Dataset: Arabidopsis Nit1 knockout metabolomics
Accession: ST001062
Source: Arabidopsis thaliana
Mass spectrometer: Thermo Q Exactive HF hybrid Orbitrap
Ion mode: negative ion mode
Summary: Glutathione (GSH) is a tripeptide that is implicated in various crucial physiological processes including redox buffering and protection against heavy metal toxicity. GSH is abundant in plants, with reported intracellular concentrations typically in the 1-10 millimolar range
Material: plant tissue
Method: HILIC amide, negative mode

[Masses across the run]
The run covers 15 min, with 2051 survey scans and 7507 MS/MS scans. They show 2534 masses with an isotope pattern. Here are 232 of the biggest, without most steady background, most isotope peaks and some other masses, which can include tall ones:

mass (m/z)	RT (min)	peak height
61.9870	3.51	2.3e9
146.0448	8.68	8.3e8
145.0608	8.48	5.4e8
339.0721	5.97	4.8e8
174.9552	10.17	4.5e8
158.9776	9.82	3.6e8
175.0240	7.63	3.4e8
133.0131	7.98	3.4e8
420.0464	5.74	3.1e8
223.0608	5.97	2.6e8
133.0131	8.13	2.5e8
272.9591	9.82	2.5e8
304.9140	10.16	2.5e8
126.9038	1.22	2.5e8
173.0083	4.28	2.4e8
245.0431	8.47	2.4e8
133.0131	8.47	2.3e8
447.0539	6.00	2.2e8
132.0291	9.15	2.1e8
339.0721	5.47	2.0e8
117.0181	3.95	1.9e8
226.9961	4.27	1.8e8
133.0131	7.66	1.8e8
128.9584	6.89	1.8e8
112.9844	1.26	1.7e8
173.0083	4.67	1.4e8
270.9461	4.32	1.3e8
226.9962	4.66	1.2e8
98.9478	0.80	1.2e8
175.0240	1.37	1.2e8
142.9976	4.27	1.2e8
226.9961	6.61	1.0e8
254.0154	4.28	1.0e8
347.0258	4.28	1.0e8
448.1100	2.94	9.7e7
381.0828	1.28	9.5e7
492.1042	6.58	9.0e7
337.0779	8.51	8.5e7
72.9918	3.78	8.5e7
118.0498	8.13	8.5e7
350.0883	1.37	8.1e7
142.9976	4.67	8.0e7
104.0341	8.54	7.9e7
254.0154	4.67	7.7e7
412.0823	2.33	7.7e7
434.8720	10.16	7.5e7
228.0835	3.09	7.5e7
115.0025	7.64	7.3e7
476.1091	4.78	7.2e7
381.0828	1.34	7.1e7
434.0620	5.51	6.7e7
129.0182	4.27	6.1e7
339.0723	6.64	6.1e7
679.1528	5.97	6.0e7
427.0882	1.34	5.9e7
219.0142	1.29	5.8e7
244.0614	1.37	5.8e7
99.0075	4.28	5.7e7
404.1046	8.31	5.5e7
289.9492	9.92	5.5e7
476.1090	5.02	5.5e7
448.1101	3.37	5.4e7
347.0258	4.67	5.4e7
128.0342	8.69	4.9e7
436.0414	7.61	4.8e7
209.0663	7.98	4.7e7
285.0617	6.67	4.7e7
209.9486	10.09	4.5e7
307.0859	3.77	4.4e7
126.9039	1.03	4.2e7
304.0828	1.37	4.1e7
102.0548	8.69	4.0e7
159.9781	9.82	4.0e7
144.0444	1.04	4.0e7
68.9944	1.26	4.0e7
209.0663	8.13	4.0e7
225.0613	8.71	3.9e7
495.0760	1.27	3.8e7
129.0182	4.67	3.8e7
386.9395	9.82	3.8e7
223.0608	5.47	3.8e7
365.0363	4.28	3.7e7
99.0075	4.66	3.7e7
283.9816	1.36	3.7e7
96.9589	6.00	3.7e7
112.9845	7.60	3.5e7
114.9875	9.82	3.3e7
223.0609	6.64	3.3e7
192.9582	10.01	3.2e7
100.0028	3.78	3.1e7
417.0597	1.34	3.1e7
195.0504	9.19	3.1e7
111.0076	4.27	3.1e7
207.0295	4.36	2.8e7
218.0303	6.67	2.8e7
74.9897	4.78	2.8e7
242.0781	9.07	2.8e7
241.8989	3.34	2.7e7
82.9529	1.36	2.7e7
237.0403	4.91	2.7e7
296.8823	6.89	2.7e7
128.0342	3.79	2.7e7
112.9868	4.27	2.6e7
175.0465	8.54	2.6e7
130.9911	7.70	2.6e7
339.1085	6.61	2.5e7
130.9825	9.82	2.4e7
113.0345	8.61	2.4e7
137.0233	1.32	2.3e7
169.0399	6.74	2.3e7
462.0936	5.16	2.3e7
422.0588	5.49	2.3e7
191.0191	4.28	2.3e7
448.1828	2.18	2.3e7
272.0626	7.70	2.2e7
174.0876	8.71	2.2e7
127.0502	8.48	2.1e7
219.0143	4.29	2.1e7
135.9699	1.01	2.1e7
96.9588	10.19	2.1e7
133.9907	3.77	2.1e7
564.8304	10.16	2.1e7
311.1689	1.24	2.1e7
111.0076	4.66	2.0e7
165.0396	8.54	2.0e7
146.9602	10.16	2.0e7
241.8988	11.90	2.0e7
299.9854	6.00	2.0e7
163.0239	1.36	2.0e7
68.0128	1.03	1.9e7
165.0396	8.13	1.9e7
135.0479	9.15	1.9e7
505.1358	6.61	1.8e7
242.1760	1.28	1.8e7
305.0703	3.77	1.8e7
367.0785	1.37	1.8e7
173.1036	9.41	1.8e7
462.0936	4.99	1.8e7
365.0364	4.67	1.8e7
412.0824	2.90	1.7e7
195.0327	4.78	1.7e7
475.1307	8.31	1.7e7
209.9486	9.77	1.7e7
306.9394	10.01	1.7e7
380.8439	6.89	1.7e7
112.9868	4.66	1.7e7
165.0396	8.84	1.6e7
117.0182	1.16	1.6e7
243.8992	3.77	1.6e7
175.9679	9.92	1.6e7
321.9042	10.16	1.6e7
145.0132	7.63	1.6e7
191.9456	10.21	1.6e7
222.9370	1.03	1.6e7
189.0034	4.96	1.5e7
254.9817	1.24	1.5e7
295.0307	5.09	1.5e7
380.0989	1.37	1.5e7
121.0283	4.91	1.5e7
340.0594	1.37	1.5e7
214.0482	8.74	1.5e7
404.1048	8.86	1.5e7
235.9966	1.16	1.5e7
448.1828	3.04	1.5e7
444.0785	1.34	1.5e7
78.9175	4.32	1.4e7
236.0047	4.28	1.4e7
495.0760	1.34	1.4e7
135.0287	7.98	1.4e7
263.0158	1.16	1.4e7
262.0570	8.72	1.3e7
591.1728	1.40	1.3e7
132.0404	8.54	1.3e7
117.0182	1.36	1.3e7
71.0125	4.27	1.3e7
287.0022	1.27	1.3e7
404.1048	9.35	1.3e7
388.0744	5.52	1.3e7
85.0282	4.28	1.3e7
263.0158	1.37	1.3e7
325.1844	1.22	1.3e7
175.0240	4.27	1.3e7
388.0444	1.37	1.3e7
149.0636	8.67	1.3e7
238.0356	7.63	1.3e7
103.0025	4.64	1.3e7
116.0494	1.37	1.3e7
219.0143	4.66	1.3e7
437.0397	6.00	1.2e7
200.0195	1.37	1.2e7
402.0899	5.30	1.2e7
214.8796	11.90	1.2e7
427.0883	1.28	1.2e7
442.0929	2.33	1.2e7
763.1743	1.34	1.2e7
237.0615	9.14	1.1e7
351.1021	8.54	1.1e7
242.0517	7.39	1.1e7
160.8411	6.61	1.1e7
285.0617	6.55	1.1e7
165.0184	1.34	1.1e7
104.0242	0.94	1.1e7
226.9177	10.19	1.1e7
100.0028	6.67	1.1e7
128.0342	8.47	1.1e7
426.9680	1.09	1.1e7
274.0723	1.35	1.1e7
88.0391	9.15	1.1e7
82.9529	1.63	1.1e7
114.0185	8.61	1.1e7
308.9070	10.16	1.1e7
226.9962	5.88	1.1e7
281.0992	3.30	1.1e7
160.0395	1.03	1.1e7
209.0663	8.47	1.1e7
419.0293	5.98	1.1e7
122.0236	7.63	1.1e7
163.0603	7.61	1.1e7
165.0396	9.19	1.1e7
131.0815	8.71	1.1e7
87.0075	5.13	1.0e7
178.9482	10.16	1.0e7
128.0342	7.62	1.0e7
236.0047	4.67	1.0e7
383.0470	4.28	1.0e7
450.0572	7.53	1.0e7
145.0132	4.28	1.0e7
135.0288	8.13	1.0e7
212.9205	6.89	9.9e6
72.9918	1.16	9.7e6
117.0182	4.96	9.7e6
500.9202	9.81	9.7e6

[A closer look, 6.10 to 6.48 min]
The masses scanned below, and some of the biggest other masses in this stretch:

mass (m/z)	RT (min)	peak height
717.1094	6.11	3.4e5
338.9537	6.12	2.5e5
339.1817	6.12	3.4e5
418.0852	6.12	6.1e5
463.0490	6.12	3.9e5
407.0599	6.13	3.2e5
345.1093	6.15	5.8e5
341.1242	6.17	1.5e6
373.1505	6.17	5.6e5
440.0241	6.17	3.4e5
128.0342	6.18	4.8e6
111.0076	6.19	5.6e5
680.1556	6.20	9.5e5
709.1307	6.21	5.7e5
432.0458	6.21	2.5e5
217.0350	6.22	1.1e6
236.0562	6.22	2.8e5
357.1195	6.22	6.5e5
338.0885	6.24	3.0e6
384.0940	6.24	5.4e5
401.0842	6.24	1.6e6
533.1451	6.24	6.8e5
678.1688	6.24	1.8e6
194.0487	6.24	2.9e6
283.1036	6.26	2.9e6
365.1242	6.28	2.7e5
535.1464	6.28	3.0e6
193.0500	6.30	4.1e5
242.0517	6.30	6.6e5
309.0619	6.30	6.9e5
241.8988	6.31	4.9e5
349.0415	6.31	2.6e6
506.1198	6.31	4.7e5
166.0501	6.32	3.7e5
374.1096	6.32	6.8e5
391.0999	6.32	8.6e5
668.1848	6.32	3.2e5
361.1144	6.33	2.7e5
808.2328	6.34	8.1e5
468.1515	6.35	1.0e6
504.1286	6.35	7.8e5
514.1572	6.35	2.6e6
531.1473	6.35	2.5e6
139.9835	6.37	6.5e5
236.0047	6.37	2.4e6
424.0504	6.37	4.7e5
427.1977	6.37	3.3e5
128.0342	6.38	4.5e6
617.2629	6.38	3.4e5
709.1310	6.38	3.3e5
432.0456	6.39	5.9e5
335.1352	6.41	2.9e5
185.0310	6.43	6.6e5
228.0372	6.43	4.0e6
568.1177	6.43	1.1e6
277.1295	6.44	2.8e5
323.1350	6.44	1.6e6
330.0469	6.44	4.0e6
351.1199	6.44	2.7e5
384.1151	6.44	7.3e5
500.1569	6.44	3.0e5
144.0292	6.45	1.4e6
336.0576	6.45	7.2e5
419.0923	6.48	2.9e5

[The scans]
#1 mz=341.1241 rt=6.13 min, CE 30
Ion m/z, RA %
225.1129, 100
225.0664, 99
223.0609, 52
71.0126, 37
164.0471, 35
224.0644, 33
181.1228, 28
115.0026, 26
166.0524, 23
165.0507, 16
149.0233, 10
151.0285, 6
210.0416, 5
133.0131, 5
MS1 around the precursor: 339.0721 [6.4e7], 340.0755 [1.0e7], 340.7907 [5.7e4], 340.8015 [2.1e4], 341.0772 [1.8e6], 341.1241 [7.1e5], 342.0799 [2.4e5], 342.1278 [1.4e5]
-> Likely formula C16H22O8 ([M-H]-, ion C16H21O8-). The spectrum may be mixed.
Assigned peaks:
- 225.1129 = C12H17O4-
- 181.1228 = C11H17O2-
- 164.0471 = C9H8O3-•
- 149.0233 = C8H5O3-
- 133.0131 = C4H5O5-
- 115.0026 = C4H3O4-
- 71.0126 = C3H3O2-

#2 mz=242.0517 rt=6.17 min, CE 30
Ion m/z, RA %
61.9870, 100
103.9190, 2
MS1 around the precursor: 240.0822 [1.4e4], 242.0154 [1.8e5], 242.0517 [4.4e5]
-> Reads as inorganic or metal-containing ion. A better scan would help confirm this.

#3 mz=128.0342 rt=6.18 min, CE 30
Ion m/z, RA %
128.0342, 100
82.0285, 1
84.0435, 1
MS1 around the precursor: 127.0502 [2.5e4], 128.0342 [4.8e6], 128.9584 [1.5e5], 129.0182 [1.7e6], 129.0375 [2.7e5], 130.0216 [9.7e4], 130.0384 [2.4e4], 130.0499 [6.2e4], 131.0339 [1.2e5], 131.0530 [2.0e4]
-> Composition C5H6NO3-; not identified further. Likely class: Carboxylic acids and derivatives.
Assigned peaks:
- 128.0342 = precursor
- 84.0435 = C4H6NO-
- 82.0285 = C4H4NO-

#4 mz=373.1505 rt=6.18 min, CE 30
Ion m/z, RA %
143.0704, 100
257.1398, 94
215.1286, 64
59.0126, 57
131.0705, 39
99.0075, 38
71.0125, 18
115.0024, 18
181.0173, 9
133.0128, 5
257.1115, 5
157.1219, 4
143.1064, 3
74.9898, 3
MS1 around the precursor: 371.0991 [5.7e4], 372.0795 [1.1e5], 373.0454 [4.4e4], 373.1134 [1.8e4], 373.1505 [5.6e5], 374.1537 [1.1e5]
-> Low-mass fragments fit 115.0024 C4H3O4-, 99.0075 C4H3O3-, 71.0125 C3H3O2-, 59.0126 C2H3O2-. Ranked ion formulas (unconfirmed): C18H21N4O5- 0.12.

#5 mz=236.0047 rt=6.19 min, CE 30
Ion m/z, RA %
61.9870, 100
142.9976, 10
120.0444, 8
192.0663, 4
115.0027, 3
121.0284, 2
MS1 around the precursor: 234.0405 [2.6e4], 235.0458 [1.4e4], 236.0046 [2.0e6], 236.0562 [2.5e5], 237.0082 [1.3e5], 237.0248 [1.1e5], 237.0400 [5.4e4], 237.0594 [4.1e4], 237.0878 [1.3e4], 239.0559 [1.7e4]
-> Ranked ion formulas (unconfirmed): C6H6NO9- 0.66; C7H10NO4S2- 0.34.

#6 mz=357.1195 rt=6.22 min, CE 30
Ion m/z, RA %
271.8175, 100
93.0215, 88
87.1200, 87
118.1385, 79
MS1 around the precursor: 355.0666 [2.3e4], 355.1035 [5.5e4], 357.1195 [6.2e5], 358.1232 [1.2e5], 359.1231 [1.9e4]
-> Ion formula probably C16H21O9-. Another ion of the same compound would help confirm this. Much of the strong signal is not assigned to this ion.

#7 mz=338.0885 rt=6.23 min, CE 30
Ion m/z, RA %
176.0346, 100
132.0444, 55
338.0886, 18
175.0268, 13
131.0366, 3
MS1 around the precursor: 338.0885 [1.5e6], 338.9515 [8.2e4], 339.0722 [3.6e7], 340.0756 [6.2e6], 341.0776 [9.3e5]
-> Likely formula C15H17NO8 ([M-H]-, ion C15H16NO8-).
Assigned peaks:
- 338.0886 = precursor
- 176.0346 = C9H6NO3-
- 175.0268 = C9H5NO3-•
- 132.0444 = C8H6NO-

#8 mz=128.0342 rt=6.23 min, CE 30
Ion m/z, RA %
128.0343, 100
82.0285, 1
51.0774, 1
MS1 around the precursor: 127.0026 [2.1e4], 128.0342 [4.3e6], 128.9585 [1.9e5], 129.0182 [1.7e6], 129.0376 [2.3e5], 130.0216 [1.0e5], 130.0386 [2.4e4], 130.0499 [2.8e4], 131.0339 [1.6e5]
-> Ion formula probably C5H6NO3-. A better scan would help confirm this.
Assigned peaks:
- 128.0343 = precursor
- 82.0285 = C4H4NO-

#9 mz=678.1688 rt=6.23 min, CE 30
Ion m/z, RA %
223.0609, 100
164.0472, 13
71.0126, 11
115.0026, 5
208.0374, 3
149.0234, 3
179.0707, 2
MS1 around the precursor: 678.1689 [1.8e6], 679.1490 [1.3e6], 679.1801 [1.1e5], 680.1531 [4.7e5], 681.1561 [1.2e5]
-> Ranked ion formulas (unconfirmed): C30H32NO17- 0.52. Top candidate: [M-H]- of C30H33NO17. Assuming C30H32NO17-: assigned ions: 115.0026 C4H3O4-, 71.0126 C3H3O2-.

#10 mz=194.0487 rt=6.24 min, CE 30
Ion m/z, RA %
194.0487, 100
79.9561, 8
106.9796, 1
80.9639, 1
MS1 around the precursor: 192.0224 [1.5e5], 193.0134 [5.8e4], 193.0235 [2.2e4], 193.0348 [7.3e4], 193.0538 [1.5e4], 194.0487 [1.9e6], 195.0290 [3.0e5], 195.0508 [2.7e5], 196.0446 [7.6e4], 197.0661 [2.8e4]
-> Best structure, with high confidence: MES, O=S(=O)(O)CCN1CCOCC1 (C6H13NO4S, [M-H]-).
Possible structures for C6H13NO4S [M-H]- (probability):
- 0.91 MES, O=S(=O)(O)CCN1CCOCC1
- 0.09 other
Assigned peaks:
- 194.0487 = precursor
- 106.9796 = C2H3O3S-
- 80.9639 = HO3S-

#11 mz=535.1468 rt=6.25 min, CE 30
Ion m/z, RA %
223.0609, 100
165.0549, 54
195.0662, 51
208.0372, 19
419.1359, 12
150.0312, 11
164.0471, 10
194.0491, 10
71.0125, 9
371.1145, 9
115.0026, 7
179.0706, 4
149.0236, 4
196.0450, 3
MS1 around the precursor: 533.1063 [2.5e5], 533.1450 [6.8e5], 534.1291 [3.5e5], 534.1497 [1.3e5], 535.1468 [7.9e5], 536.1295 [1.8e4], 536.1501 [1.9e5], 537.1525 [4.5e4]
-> [M-H]- of C25H28O13: Feruloylmalate(4-O-8)Sinapylalcohol-2, COc1cc(C=CC(=O)OC(CC(=O)O)C(=O)O)ccc1OC(CO)C(O)c1cc(OC)c(O)c(OC)c1, or an isomer much like it.
Possible structures for C25H28O13 [M-H]- (probability):
- 0.38 Feruloylmalate(4-O-8)Sinapylalcohol-2, COc1cc(C=CC(=O)OC(CC(=O)O)C(=O)O)ccc1OC(CO)C(O)c1cc(OC)c(O)c(OC)c1
- 0.07 COc1cc(C(O)C(CO)Oc2c(OC)cc(C=CC(=O)OC(CC(=O)O)C(=O)O)cc2OC)ccc1O (in silico)
- 0.55 other
Assigned peaks:
- 223.0609 = C11H11O5-
- 208.0372 = C10H8O5-•
- 179.0706 = C10H11O3-
- 165.0549 = C9H9O3-
- 150.0312 = C8H6O3-•
- 115.0026 = C4H3O4-
- 71.0125 = C3H3O2-

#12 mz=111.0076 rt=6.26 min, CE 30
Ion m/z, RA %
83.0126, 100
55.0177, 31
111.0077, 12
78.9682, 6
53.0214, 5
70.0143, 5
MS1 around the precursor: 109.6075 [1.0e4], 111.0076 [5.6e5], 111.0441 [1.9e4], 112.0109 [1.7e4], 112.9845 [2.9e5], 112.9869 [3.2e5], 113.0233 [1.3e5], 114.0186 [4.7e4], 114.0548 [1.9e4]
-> Neutral losses: CO to 83.0126. Low-mass fragments fit 55.0177 C3H3O-.

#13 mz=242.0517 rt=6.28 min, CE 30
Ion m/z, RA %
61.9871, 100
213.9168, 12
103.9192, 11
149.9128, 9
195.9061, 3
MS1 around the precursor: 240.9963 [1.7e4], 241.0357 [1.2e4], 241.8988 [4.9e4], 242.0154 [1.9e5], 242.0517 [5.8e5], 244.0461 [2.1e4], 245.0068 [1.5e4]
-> Reads as inorganic or metal-containing ion.

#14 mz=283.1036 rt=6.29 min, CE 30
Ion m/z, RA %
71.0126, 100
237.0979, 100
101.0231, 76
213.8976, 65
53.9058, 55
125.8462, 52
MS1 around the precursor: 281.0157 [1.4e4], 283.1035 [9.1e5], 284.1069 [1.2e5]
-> Ion formula probably C10H19O9-.

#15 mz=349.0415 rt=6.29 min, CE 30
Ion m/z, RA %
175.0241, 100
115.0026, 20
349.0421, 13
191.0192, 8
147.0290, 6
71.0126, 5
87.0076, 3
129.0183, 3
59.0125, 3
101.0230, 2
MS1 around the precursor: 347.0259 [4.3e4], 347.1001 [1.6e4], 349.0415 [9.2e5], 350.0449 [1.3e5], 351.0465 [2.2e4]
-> Ion formula probably C12H13O12-.
Possible structures for C12H14O12 [M-H]- (probability):
- 0.17 O=C(O)CC(O)(CC(=O)OC1=C(O)C(=O)OC1C(O)CO)C(=O)O
- 0.03 O=C1OC(C(O)CO)C(O)=C1OC(=O)C(O)C1OC(=O)C(O)C1O (in silico)
- 0.80 other
Assigned peaks:
- 349.0421 = precursor
- 191.0192 = C6H7O7-
- 175.0241 = C6H7O6-
- 147.0290 = C5H7O5-
- 115.0026 = C4H3O4-
- 71.0126 = C3H3O2-

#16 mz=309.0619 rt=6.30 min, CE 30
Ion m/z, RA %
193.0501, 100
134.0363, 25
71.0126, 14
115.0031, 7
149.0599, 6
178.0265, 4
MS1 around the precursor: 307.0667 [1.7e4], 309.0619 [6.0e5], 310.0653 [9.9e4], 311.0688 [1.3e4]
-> C14H14O8, seen as [M-H]-. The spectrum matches feruloyl malate, COc1cc(C=CC(=O)OC(CC(=O)O)C(=O)O)ccc1O (MSI level 2). Isomers are not excluded.
Assigned peaks:
- 193.0501 = C10H9O4-
- 149.0599 = C9H9O2-
- 134.0363 = C8H6O2-•
- 115.0031 = C4H3O4-
- 71.0126 = C3H3O2-

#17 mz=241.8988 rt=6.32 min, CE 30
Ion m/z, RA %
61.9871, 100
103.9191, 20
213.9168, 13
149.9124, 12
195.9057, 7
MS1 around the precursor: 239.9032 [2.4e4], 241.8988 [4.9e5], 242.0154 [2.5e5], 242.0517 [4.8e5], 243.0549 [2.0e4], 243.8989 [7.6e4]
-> Reads as inorganic or metal-containing ion. The spectrum may be mixed.

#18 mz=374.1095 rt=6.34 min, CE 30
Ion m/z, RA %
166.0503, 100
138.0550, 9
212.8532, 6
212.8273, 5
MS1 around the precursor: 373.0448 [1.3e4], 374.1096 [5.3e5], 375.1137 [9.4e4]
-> Composition C15H20NO10-; not identified further.
Assigned peaks:
- 166.0503 = C8H8NO3-
- 138.0550 = C7H8NO2-

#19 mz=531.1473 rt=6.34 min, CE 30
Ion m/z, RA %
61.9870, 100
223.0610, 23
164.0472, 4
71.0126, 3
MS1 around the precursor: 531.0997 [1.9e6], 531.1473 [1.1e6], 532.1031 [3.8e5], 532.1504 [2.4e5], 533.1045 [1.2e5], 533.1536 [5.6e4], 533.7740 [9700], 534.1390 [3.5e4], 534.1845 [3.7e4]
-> Ranked ion formulas (unconfirmed): C21H27N2O14- 0.11. The spectrum may be mixed.

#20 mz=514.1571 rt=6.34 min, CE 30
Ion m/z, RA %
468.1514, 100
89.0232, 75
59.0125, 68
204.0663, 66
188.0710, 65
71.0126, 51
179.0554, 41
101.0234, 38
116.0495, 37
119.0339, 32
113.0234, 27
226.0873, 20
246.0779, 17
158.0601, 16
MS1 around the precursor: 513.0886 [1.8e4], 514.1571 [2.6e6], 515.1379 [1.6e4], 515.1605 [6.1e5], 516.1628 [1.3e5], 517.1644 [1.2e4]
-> Composition C22H28NO13-; not identified further.
Assigned peaks:
- 204.0663 = C11H10NO3-
- 188.0710 = C11H10NO2-
- 179.0554 = C6H11O6-
- 158.0601 = C10H8NO-
- 119.0339 = C4H7O4-
- 116.0495 = C8H6N-
- 113.0234 = C5H5O3-
- 101.0234 = C4H5O3-
- 89.0232 = C3H5O3-
- 71.0126 = C3H3O2-
- 59.0125 = C2H3O2-

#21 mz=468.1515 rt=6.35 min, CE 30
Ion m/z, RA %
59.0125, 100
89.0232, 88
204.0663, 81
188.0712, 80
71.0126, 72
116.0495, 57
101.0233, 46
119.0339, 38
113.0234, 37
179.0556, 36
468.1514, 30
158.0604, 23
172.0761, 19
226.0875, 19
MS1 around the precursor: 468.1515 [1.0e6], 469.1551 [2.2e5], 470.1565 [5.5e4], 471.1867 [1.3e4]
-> Appears at about the same time as scan 20, and together they fit one molecule, C21H27NO11, as [M+HCOO]- there and [M-H]- here. That would make the ion C21H26NO11-.
Assigned peaks:
- 468.1514 = precursor
- 204.0663 = C11H10NO3-
- 188.0712 = C11H10NO2-
- 179.0556 = C6H11O6-
- 172.0761 = C11H10NO-
- 158.0604 = C10H8NO-
- 119.0339 = C4H7O4-
- 116.0495 = C8H6N-
- 113.0234 = C5H5O3-
- 101.0233 = C4H5O3-
- 89.0232 = C3H5O3-
- 71.0126 = C3H3O2-
- 59.0125 = C2H3O2-

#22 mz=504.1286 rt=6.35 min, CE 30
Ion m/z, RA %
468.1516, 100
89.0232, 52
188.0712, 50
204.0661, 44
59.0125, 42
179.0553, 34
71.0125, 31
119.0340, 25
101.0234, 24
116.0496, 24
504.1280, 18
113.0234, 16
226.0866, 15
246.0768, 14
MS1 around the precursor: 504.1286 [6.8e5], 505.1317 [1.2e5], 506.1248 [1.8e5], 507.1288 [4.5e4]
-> Comes out with scan 21, and the two masses fit one molecule, C21H27NO11, as [M-H]- there and [M+Cl]- here. The ion is then C21H27ClNO11-.
Possible structures for C21H27NO11 [M+Cl]- (probability):
- 0.21 O=C1OC(C(CO)OC2OC(CO)C(O)C(O)C2O)C(O)C1(O)Cc1c[nH]c2ccccc12
- 0.03 O=C1OC(C(O)CO)C(OC2OC(CO)C(O)C(O)C2O)C1(O)Cc1c[nH]c2ccccc12 (in silico)
- 0.76 other
Assigned peaks:
- 504.1280 = precursor
- 246.0768 = C13H12NO4-
- 226.0866 = C14H12NO2-
- 204.0661 = C11H10NO3-
- 188.0712 = C11H10NO2-
- 179.0553 = C6H11O6-
- 119.0340 = C4H7O4-
- 116.0496 = C8H6N-
- 113.0234 = C5H5O3-
- 101.0234 = C4H5O3-
- 89.0232 = C3H5O3-
- 71.0125 = C3H3O2-
- 59.0125 = C2H3O2-

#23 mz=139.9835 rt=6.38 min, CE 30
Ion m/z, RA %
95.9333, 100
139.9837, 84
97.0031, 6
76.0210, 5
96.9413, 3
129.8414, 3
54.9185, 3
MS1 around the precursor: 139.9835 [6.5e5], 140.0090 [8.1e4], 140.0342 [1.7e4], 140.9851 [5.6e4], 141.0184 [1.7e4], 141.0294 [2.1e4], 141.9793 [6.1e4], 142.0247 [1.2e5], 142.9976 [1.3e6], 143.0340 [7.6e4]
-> Tentatively [hydroxysulfonothioyl(methyl)amino]methane, CN(C)S(=O)(O)=S (C2H7NO2S2, [M-H]-).
Possible structures for C2H7NO2S2 [M-H]- (probability):
- 0.51 [hydroxysulfonothioyl(methyl)amino]methane, CN(C)S(=O)(O)=S
- 0.12 Thiotaurine, NCCS(=O)(O)=S
- 0.04 (hydroxysulfonothioylamino)ethane, CCNS(=O)(O)=S
- 0.33 other
Assigned peaks:
- 139.9837 = precursor
- 76.0210 = C2H6NS-

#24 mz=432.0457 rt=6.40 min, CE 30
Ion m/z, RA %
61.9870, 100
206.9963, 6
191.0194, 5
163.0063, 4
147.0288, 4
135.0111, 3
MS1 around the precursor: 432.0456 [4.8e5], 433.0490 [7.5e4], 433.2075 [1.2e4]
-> Ranked ion formulas (unconfirmed): C12H20NO12P2- 0.67; C12H18NO14S- 0.13.

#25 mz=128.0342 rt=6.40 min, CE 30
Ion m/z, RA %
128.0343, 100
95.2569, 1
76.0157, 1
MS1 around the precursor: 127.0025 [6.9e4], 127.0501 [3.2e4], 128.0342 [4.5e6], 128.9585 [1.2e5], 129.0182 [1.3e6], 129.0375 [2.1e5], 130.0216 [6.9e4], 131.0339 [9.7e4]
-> Ion formula probably C5H6NO3-. A better scan would help confirm this.

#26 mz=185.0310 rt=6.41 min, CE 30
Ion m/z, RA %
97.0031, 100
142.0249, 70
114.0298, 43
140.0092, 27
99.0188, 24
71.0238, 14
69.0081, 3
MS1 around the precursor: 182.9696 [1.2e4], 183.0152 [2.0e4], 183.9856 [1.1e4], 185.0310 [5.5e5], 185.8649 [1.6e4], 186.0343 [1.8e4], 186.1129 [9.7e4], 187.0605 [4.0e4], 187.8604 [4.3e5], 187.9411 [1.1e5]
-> Ion formula probably C5H5N4O4-.
Assigned peaks:
- 142.0249 = C4H4N3O3-
- 140.0092 = C4H2N3O3-
- 114.0298 = C3H4N3O2-
- 99.0188 = C3H3N2O2-
- 97.0031 = C3HN2O2-
- 71.0238 = C2H3N2O-

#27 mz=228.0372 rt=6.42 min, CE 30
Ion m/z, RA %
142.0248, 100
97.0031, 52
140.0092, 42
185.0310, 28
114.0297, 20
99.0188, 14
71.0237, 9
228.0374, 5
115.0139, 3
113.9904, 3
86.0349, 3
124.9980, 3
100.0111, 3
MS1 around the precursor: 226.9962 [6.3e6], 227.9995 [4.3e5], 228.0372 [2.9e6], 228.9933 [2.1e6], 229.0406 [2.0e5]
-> Ion formula probably C6H6N5O5-.
Assigned peaks:
- 228.0374 = precursor
- 185.0310 = C5H5N4O4-
- 142.0248 = C4H4N3O3-
- 140.0092 = C4H2N3O3-
- 114.0297 = C3H4N3O2-
- 99.0188 = C3H3N2O2-
- 97.0031 = C3HN2O2-
- 71.0237 = C2H3N2O-

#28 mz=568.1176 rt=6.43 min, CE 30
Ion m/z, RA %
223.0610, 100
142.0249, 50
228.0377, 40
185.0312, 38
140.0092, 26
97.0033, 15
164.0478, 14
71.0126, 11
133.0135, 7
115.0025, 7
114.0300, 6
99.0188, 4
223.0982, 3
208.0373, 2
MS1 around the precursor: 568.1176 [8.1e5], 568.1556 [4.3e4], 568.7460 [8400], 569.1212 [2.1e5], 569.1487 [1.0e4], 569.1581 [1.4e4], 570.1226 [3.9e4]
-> Low-mass fragments fit 115.0025 C4H3O4-, 71.0126 C3H3O2-. Ranked ion formulas (unconfirmed): C19H27N3O15P- 0.09.

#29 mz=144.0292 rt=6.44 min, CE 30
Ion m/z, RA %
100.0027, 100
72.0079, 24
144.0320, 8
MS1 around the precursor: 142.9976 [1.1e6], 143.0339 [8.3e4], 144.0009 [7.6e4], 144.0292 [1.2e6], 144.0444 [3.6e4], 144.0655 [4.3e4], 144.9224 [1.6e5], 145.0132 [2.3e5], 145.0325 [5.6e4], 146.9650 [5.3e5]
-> Likely formula C5H7NO4 ([M-H]-, ion C5H6NO4-).
Assigned peaks:
- 100.0027 = C3H2NO3-
- 72.0079 = C2H2NO2-

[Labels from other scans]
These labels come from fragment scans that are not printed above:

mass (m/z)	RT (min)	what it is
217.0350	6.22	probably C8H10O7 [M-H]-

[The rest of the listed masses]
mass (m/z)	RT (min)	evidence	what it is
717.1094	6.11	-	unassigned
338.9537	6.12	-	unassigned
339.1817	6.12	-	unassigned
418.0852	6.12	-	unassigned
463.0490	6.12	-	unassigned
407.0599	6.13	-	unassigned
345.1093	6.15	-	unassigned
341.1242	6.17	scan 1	probably C16H22O8 [M-H]- (the spectrum may be mixed)
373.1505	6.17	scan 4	unassigned
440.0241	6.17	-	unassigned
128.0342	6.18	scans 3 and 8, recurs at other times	C5H6NO3- (perhaps background, or a peak's tail)
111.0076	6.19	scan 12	unassigned
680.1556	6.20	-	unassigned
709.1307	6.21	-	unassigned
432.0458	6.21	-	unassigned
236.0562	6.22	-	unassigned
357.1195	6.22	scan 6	tentatively C16H21O9- (the spectrum may be mixed)
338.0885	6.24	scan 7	probably C15H17NO8 [M-H]-
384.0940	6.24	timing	probably [M+HCOO]- of the molecule that gives 338.0885 (C15H17NO8)
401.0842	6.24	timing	probably [M+NO3]- of the molecule that gives 338.0885 (C15H17NO8)
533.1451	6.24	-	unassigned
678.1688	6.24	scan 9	unassigned
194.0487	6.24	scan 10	MES, C6H13NO4S [M-H]-, usually a lab contaminant
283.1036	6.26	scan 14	tentatively C10H19O9-
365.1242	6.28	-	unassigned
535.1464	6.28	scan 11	Feruloylmalate(4-O-8)Sinapylalcohol-2 or an isomer, C25H28O13 [M-H]-
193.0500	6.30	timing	probably an in-source fragment of the molecule that gives 309.0619 (putatively feruloyl malate)
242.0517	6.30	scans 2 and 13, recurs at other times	probably an inorganic or metal-containing ion (perhaps background, or a peak's tail)
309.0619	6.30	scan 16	putatively feruloyl malate, C14H14O8 [M-H]-
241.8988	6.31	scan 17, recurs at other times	probably an inorganic or metal-containing ion (perhaps background, or a peak's tail)
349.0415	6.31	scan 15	tentatively C12H13O12-
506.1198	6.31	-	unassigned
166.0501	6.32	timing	probably an in-source fragment of the molecule that gives 374.1096 (C15H20NO10-)
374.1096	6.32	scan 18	C15H20NO10-
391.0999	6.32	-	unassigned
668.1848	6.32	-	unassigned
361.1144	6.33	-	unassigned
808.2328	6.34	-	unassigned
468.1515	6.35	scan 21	probably C21H27NO11 [M-H]-
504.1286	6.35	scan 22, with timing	probably [M+Cl]- of the molecule that gives 468.1515 (C21H27NO11)
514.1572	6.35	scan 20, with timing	probably [M+HCOO]- of the molecule that gives 468.1515 (C21H27NO11)
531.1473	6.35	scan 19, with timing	probably [M+NO3]- of the molecule that gives 468.1515 (C21H27NO11)
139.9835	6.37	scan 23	tentatively [hydroxysulfonothioyl(methyl)amino]methane, C2H7NO2S2 [M-H]-
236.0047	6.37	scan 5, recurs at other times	unassigned (perhaps background, or a peak's tail)
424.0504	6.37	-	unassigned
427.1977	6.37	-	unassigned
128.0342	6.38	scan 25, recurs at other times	tentatively C5H6NO3- (perhaps background, or a peak's tail)
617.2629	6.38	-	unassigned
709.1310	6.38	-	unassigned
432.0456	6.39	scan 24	unassigned
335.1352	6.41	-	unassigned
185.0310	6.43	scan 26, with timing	C5H5N4O4-, probably an in-source fragment of the molecule that gives 228.0372 (tentatively C6H6N5O5-)
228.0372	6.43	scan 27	tentatively C6H6N5O5-
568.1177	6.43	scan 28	unassigned
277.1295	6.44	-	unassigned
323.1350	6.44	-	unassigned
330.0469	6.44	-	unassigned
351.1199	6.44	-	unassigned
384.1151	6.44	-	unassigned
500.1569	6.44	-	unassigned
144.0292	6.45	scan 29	probably C5H7NO4 [M-H]-
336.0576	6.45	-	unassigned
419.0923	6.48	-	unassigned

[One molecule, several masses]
- At 6.24 min, 3 masses probably come from one molecule, C15H17NO8: 338.0885 [M-H]-, 384.0940 [M+HCOO]- and 401.0842 [M+NO3]-.
- At 6.30 min, 2 masses probably come from one molecule, putatively feruloyl malate (C14H14O8): 309.0619 [M-H]- and 193.0500 fragment.
- At 6.35 min, 4 masses probably come from one molecule, C21H27NO11: 468.1515 [M-H]-, 514.1572 [M+HCOO]-, 504.1286 [M+Cl]- and 531.1473 [M+NO3]-.